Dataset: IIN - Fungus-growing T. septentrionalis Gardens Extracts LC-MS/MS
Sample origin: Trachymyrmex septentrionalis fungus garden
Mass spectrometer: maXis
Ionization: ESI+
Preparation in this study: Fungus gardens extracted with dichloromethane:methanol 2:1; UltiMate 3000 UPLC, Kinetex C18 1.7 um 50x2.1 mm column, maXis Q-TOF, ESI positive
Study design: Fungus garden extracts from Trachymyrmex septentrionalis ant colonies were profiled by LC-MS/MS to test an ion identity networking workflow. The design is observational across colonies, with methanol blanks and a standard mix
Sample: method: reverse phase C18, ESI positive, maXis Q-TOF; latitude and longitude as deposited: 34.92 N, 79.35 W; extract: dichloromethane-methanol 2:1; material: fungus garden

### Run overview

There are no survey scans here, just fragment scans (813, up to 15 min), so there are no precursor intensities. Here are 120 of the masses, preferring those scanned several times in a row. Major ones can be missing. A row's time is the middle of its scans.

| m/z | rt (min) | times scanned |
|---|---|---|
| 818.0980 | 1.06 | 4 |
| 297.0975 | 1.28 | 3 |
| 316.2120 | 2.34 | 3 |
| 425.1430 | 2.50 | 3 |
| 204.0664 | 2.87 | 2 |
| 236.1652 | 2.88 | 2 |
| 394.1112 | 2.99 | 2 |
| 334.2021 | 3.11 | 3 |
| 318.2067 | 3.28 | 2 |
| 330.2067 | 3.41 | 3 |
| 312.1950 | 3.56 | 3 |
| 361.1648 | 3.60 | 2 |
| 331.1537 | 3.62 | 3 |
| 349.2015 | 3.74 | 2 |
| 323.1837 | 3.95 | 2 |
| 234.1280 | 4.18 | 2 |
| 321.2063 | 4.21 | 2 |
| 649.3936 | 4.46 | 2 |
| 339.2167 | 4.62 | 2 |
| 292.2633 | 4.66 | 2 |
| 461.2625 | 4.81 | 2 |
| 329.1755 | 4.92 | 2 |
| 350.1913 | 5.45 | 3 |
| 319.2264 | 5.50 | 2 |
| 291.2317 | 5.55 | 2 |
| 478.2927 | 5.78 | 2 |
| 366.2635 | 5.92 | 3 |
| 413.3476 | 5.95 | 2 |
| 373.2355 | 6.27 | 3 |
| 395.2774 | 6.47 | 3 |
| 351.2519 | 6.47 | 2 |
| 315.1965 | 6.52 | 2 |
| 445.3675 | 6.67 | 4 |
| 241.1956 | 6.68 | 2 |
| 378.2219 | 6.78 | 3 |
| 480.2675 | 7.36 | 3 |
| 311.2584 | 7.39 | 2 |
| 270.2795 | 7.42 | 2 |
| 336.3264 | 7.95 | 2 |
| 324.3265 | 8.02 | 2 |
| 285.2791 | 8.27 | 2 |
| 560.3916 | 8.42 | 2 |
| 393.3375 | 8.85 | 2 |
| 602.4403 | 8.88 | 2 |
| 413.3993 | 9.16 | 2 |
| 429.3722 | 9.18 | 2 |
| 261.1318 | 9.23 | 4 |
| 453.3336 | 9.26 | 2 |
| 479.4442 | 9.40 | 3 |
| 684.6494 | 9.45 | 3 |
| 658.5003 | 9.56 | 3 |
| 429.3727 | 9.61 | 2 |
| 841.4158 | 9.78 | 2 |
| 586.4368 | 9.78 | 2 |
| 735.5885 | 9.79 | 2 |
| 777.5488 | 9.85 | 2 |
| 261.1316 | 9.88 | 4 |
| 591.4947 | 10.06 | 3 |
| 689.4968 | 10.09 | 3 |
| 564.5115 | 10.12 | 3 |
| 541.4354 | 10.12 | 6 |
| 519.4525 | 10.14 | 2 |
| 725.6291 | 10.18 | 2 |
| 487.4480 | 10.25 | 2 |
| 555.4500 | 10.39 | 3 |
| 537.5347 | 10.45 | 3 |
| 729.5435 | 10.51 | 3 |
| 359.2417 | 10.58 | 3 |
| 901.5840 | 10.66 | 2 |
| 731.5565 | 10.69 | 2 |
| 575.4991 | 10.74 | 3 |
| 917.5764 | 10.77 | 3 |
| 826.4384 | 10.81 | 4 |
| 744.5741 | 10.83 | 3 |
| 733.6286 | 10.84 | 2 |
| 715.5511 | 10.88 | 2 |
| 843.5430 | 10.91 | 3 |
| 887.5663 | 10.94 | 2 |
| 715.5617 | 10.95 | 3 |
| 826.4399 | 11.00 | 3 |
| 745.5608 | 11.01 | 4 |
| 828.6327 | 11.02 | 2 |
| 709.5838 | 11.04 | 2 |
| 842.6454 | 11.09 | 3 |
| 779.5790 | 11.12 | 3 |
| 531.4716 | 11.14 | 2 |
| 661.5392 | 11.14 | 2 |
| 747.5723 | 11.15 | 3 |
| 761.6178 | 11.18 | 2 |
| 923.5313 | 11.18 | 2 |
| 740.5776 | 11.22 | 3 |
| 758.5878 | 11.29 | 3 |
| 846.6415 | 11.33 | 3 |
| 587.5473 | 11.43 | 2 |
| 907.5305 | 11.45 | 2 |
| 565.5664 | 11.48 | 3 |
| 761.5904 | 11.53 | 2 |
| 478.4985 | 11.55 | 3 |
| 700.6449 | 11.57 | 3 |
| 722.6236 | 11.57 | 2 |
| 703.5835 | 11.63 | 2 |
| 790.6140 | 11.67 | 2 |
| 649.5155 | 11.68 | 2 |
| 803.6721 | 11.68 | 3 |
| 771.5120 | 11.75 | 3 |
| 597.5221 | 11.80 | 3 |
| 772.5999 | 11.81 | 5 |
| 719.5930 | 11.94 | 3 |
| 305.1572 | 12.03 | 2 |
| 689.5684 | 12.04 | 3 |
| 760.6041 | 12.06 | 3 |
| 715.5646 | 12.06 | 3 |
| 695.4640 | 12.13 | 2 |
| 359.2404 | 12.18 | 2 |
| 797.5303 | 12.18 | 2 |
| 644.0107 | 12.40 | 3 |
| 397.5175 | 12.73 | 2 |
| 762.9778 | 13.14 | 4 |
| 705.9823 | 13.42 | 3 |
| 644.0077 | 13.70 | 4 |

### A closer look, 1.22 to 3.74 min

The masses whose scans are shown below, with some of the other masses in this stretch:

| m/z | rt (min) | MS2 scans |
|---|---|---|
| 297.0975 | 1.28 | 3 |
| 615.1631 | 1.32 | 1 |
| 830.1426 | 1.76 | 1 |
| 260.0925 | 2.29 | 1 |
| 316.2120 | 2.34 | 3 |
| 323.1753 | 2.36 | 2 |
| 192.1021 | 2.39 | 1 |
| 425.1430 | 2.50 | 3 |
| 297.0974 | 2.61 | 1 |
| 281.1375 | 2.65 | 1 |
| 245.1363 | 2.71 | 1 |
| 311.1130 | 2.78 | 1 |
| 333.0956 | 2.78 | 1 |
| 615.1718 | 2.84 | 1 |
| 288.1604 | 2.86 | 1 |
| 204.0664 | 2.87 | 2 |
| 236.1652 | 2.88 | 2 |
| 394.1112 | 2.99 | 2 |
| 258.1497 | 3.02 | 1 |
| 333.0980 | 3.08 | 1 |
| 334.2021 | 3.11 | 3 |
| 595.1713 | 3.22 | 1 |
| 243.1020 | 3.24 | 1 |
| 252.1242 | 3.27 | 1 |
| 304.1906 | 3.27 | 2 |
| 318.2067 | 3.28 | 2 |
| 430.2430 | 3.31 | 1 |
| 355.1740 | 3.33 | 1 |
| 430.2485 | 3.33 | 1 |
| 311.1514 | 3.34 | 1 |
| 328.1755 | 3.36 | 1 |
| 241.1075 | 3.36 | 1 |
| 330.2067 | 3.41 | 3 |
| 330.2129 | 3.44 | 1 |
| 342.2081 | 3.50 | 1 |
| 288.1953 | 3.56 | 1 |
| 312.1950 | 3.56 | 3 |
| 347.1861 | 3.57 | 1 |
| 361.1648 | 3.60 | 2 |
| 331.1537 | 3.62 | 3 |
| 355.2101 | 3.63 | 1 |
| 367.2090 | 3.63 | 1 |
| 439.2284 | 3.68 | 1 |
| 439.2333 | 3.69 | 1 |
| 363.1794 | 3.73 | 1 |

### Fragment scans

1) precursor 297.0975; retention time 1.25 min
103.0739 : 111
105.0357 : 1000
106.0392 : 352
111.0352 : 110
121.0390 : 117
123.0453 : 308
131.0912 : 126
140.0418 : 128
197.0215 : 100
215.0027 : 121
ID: No confident formula. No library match.

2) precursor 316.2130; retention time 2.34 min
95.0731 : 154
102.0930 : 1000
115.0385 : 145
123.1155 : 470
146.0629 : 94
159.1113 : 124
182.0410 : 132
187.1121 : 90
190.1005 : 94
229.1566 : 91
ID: Ion formula probably C16H30NO5+. This scan alone may not settle the call. Some main peaks are unassigned, so the spectrum may be mixed.

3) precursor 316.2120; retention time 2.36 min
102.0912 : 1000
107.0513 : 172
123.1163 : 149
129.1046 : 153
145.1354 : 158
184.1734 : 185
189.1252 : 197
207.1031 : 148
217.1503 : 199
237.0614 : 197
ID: Ion formula probably C16H30NO5+. This scan alone may not settle the call. Some main peaks are unassigned, so the spectrum may be mixed.

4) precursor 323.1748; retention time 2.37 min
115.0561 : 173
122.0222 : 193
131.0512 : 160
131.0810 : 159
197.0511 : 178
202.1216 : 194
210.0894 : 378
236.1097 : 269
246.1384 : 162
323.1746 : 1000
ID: Likely formula C20H22N2O2 ([M+H]+, ion C20H23N2O2+).

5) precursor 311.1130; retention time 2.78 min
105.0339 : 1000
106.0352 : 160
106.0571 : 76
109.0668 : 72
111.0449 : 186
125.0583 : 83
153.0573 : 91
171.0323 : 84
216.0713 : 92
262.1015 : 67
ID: Small ions: 111.0449 C6H7O2+. No confident formula. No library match.

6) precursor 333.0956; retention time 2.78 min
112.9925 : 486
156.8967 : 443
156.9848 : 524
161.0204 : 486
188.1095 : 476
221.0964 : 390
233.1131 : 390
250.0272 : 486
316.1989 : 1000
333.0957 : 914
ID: No confident formula. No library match.

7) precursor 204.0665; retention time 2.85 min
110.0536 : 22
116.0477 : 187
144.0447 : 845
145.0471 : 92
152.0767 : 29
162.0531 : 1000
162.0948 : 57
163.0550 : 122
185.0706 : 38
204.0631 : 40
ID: Losses from the precursor: C2H4O2 to 144.0447. Ion formula probably C11H10NO3+. This scan alone may not settle the call. Some main peaks are unassigned, so the spectrum may be mixed.

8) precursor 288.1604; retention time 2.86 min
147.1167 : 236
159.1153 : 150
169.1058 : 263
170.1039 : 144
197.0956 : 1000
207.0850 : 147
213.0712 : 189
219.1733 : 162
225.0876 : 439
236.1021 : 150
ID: Losses from the precursor: C3H9NO2 to 197.0956. Ion formula probably C17H22NO3+. Some main peaks are unassigned, so the spectrum may be mixed.

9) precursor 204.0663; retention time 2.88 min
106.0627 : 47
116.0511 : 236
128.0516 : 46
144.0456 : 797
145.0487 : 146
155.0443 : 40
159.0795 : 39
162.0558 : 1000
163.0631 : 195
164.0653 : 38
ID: Losses from the precursor: C2H2O to 162.0558, C2H4O2 to 144.0456. Ion formula probably C11H10NO3+. This scan alone may not settle the call. Confidence 0.80.

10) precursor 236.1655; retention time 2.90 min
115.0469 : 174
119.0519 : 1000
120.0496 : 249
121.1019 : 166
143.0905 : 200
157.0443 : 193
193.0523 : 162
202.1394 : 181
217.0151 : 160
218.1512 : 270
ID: Small ions: 121.1019 C9H13+. No confident formula. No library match.

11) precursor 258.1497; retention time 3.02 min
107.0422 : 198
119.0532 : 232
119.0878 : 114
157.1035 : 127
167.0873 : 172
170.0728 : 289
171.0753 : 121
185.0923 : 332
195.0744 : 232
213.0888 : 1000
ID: Losses from the precursor: C3H9NO2 to 167.0873. Ion formula probably C16H20NO2+. Some main peaks are unassigned, so the spectrum may be mixed.

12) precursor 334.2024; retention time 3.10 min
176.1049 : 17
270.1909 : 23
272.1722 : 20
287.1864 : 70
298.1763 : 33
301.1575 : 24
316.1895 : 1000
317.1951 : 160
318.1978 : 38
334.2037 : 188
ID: Likely formula C19H27NO4 ([M+H]+, ion C19H28NO4+). This scan alone may not settle the call. Confidence 0.83.

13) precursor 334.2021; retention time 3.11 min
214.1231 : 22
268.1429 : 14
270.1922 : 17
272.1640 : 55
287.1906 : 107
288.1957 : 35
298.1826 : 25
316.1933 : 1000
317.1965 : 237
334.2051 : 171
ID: Losses from the precursor: H2O to 316.1933. Ion formula C19H28NO4+; adduct and structure open. This scan alone may not settle the call.

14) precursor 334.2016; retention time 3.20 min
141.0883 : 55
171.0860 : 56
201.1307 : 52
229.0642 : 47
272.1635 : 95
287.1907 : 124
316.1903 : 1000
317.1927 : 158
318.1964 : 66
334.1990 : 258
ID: Losses from the precursor: H2O to 316.1903. Likely formula C19H27NO4 ([M+H]+, ion C19H28NO4+). Confidence 0.89.

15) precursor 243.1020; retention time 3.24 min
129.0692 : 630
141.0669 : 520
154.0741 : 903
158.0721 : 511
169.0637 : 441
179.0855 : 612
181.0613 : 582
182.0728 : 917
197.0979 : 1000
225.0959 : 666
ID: Losses from the precursor: CH2O2 to 197.0979, CH2O2 + H2O to 179.0855. Likely formula C15H14O3 ([M+H]+, ion C15H15O3+). Some main peaks are unassigned, so the spectrum may be mixed.

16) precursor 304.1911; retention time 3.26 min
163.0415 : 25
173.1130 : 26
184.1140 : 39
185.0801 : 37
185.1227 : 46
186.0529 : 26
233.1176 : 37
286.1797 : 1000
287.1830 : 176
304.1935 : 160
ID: Losses from the precursor: H2O to 286.1797. Ion formula probably C18H26NO3+. Another ion of the same compound would help confirm this. Confidence 0.55.

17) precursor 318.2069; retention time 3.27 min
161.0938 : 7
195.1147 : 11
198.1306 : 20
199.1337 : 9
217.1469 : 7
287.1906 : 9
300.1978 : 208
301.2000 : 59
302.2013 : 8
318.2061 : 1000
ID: Losses from the precursor: H2O to 300.1978. Ion formula probably C19H28NO3+. This scan alone may not settle the call. Confidence 0.77.

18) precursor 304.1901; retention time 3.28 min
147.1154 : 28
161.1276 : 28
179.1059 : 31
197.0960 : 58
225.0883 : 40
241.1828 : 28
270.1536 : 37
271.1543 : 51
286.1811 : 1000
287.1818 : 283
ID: Ion formula C18H26NO3+; adduct and structure open. Confidence 1.00.

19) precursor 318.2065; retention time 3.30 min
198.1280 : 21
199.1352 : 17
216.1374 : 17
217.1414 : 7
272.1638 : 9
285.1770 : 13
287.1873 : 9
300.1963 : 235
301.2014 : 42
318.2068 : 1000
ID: Losses from the precursor: H2O to 300.1963. Ion formula probably C19H28NO3+. This scan alone may not settle the call. Confidence 0.65.

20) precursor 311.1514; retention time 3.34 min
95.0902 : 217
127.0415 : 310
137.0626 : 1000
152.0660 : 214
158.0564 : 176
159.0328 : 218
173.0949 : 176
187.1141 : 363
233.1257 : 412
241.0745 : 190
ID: No confident formula. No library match.

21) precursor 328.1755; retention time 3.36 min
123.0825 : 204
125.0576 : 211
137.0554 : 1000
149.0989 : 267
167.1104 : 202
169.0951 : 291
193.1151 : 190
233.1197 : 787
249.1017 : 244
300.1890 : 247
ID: No confident formula. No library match.

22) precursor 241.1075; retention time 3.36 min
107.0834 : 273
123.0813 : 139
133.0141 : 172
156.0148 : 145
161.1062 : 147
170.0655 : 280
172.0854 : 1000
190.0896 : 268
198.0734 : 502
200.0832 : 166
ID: Small ions: 123.0813 C8H11O+. No confident formula. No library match.

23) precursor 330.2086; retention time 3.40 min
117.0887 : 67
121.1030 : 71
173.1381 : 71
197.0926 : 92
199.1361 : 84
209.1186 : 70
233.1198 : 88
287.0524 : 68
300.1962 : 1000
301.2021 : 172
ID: Small ions: 173.1381 C7H17N4O+. Formula candidates: C20H28NO3+ 0.11. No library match.

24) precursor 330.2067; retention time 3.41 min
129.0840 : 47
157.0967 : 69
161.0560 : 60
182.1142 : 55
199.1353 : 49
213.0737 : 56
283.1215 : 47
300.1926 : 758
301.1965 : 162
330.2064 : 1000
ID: Ion formula probably C20H28NO3+.

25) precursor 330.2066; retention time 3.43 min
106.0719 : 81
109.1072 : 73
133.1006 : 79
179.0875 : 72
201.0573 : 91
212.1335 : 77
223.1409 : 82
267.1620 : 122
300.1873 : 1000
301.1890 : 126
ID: No confident formula. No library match.

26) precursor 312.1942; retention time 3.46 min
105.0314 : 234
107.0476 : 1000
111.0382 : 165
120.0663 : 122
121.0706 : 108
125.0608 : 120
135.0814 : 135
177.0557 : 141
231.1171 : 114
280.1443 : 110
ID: Ion formula probably C20H26NO2+. This scan alone may not settle the call. Some main peaks are unassigned, so the spectrum may be mixed.

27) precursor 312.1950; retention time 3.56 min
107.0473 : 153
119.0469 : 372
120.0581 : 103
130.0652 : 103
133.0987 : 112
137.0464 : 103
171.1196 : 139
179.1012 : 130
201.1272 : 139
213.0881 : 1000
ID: Ion formula C20H26NO2+; adduct and structure open. This scan alone may not settle the call. Some main peaks are unassigned, so the spectrum may be mixed.

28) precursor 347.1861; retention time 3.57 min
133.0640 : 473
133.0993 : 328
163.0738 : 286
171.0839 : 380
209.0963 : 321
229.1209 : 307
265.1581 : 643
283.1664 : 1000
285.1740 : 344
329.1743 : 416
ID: Losses from the precursor: H2O to 329.1743. Likely formula C20H26O5 ([M+H]+, ion C20H27O5+). Some main peaks are unassigned, so the spectrum may be mixed.

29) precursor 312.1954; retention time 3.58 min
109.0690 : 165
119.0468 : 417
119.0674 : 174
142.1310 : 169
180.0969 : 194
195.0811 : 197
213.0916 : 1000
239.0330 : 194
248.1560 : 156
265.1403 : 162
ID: Likely formula C20H25NO2 ([M+H]+, ion C20H26NO2+). Some main peaks are unassigned, so the spectrum may be mixed.

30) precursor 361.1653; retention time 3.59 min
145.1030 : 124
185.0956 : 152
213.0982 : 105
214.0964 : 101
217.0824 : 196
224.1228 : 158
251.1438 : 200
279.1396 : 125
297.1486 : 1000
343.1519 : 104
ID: Losses from the precursor: CH2O2 + H2O to 297.1486. Likely formula C20H24O6 ([M+H]+, ion C20H25O6+). Confidence 0.78.

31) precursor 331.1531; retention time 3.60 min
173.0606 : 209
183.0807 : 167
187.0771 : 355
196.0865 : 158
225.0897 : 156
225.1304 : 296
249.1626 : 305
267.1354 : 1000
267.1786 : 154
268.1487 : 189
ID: Losses from the precursor: CH2O2 + H2O to 267.1354. Likely formula C19H22O5 ([M+H]+, ion C19H23O5+).

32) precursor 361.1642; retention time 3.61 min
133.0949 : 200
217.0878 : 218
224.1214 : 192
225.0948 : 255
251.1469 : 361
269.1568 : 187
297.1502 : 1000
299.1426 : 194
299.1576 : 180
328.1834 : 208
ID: Losses from the precursor: CH2O2 + H2O to 297.1502. Ion formula C20H25O6+; adduct and structure open. This scan alone may not settle the call. Some main peaks are unassigned, so the spectrum may be mixed.

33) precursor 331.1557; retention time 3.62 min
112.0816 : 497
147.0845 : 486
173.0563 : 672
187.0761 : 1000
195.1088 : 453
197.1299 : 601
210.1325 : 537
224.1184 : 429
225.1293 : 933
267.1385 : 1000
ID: Losses from the precursor: CH2O2 + H2O to 267.1385. Ion formula C19H23O5+; adduct and structure open. This scan alone may not settle the call. Some main peaks are unassigned, so the spectrum may be mixed.

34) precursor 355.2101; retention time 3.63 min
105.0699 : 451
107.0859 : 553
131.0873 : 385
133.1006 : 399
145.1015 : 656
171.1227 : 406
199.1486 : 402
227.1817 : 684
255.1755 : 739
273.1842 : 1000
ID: Ion formula probably C19H31O6+.

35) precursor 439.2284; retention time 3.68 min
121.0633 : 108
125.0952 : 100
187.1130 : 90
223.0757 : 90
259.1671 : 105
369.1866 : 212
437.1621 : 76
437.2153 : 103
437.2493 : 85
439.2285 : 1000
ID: Losses from the precursor: C6H12O6 to 259.1671. No confident formula. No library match.

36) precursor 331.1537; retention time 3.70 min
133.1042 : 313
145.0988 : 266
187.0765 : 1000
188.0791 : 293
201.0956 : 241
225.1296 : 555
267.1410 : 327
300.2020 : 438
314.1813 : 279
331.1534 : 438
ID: Ion formula probably C19H23O5+. Some main peaks are unassigned, so the spectrum may be mixed.

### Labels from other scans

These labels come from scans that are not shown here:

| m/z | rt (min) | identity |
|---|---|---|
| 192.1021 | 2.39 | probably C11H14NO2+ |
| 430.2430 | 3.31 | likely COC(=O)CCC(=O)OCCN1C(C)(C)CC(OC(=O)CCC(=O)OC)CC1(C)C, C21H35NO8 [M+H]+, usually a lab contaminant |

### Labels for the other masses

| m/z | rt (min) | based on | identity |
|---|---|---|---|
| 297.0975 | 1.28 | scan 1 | no label |
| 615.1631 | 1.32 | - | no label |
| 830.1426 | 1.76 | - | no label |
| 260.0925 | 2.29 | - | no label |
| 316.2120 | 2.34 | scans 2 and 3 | tentatively C16H30NO5+ (the spectrum may be mixed) |
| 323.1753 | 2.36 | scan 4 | probably C20H22N2O2 [M+H]+ |
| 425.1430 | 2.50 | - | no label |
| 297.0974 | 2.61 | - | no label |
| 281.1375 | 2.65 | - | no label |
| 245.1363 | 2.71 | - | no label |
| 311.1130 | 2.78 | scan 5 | no label |
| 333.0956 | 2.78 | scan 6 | no label |
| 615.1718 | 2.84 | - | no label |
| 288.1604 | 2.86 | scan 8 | tentatively C17H22NO3+ (the spectrum may be mixed) |
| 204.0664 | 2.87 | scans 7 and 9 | tentatively C11H10NO3+ (the spectrum may be mixed) |
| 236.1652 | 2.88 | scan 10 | no label |
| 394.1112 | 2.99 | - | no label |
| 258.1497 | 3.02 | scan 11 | tentatively C16H20NO2+ (the spectrum may be mixed) |
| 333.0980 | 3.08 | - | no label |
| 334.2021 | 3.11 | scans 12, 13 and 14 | probably C19H27NO4 [M+H]+ |
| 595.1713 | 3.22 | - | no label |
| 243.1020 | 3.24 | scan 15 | probably C15H14O3 [M+H]+ (the spectrum may be mixed) |
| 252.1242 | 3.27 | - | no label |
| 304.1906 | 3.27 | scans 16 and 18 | tentatively C18H26NO3+ |
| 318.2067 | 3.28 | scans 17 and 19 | tentatively C19H28NO3+ |
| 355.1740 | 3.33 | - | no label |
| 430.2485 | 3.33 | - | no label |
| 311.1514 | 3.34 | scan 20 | no label |
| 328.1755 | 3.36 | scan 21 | no label |
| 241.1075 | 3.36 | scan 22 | no label |
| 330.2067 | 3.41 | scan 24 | tentatively C20H28NO3+ |
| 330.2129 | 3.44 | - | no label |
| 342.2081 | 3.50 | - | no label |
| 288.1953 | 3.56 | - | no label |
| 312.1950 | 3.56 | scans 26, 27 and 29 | probably C20H25NO2 [M+H]+ (the spectrum may be mixed) |
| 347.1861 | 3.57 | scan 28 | probably C20H26O5 [M+H]+ (the spectrum may be mixed) |
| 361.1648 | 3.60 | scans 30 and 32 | probably C20H24O6 [M+H]+ |
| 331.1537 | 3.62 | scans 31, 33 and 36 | probably C19H22O5 [M+H]+ |
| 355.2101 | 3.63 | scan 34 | tentatively C19H31O6+ |
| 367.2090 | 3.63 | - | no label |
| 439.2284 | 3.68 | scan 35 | no label |
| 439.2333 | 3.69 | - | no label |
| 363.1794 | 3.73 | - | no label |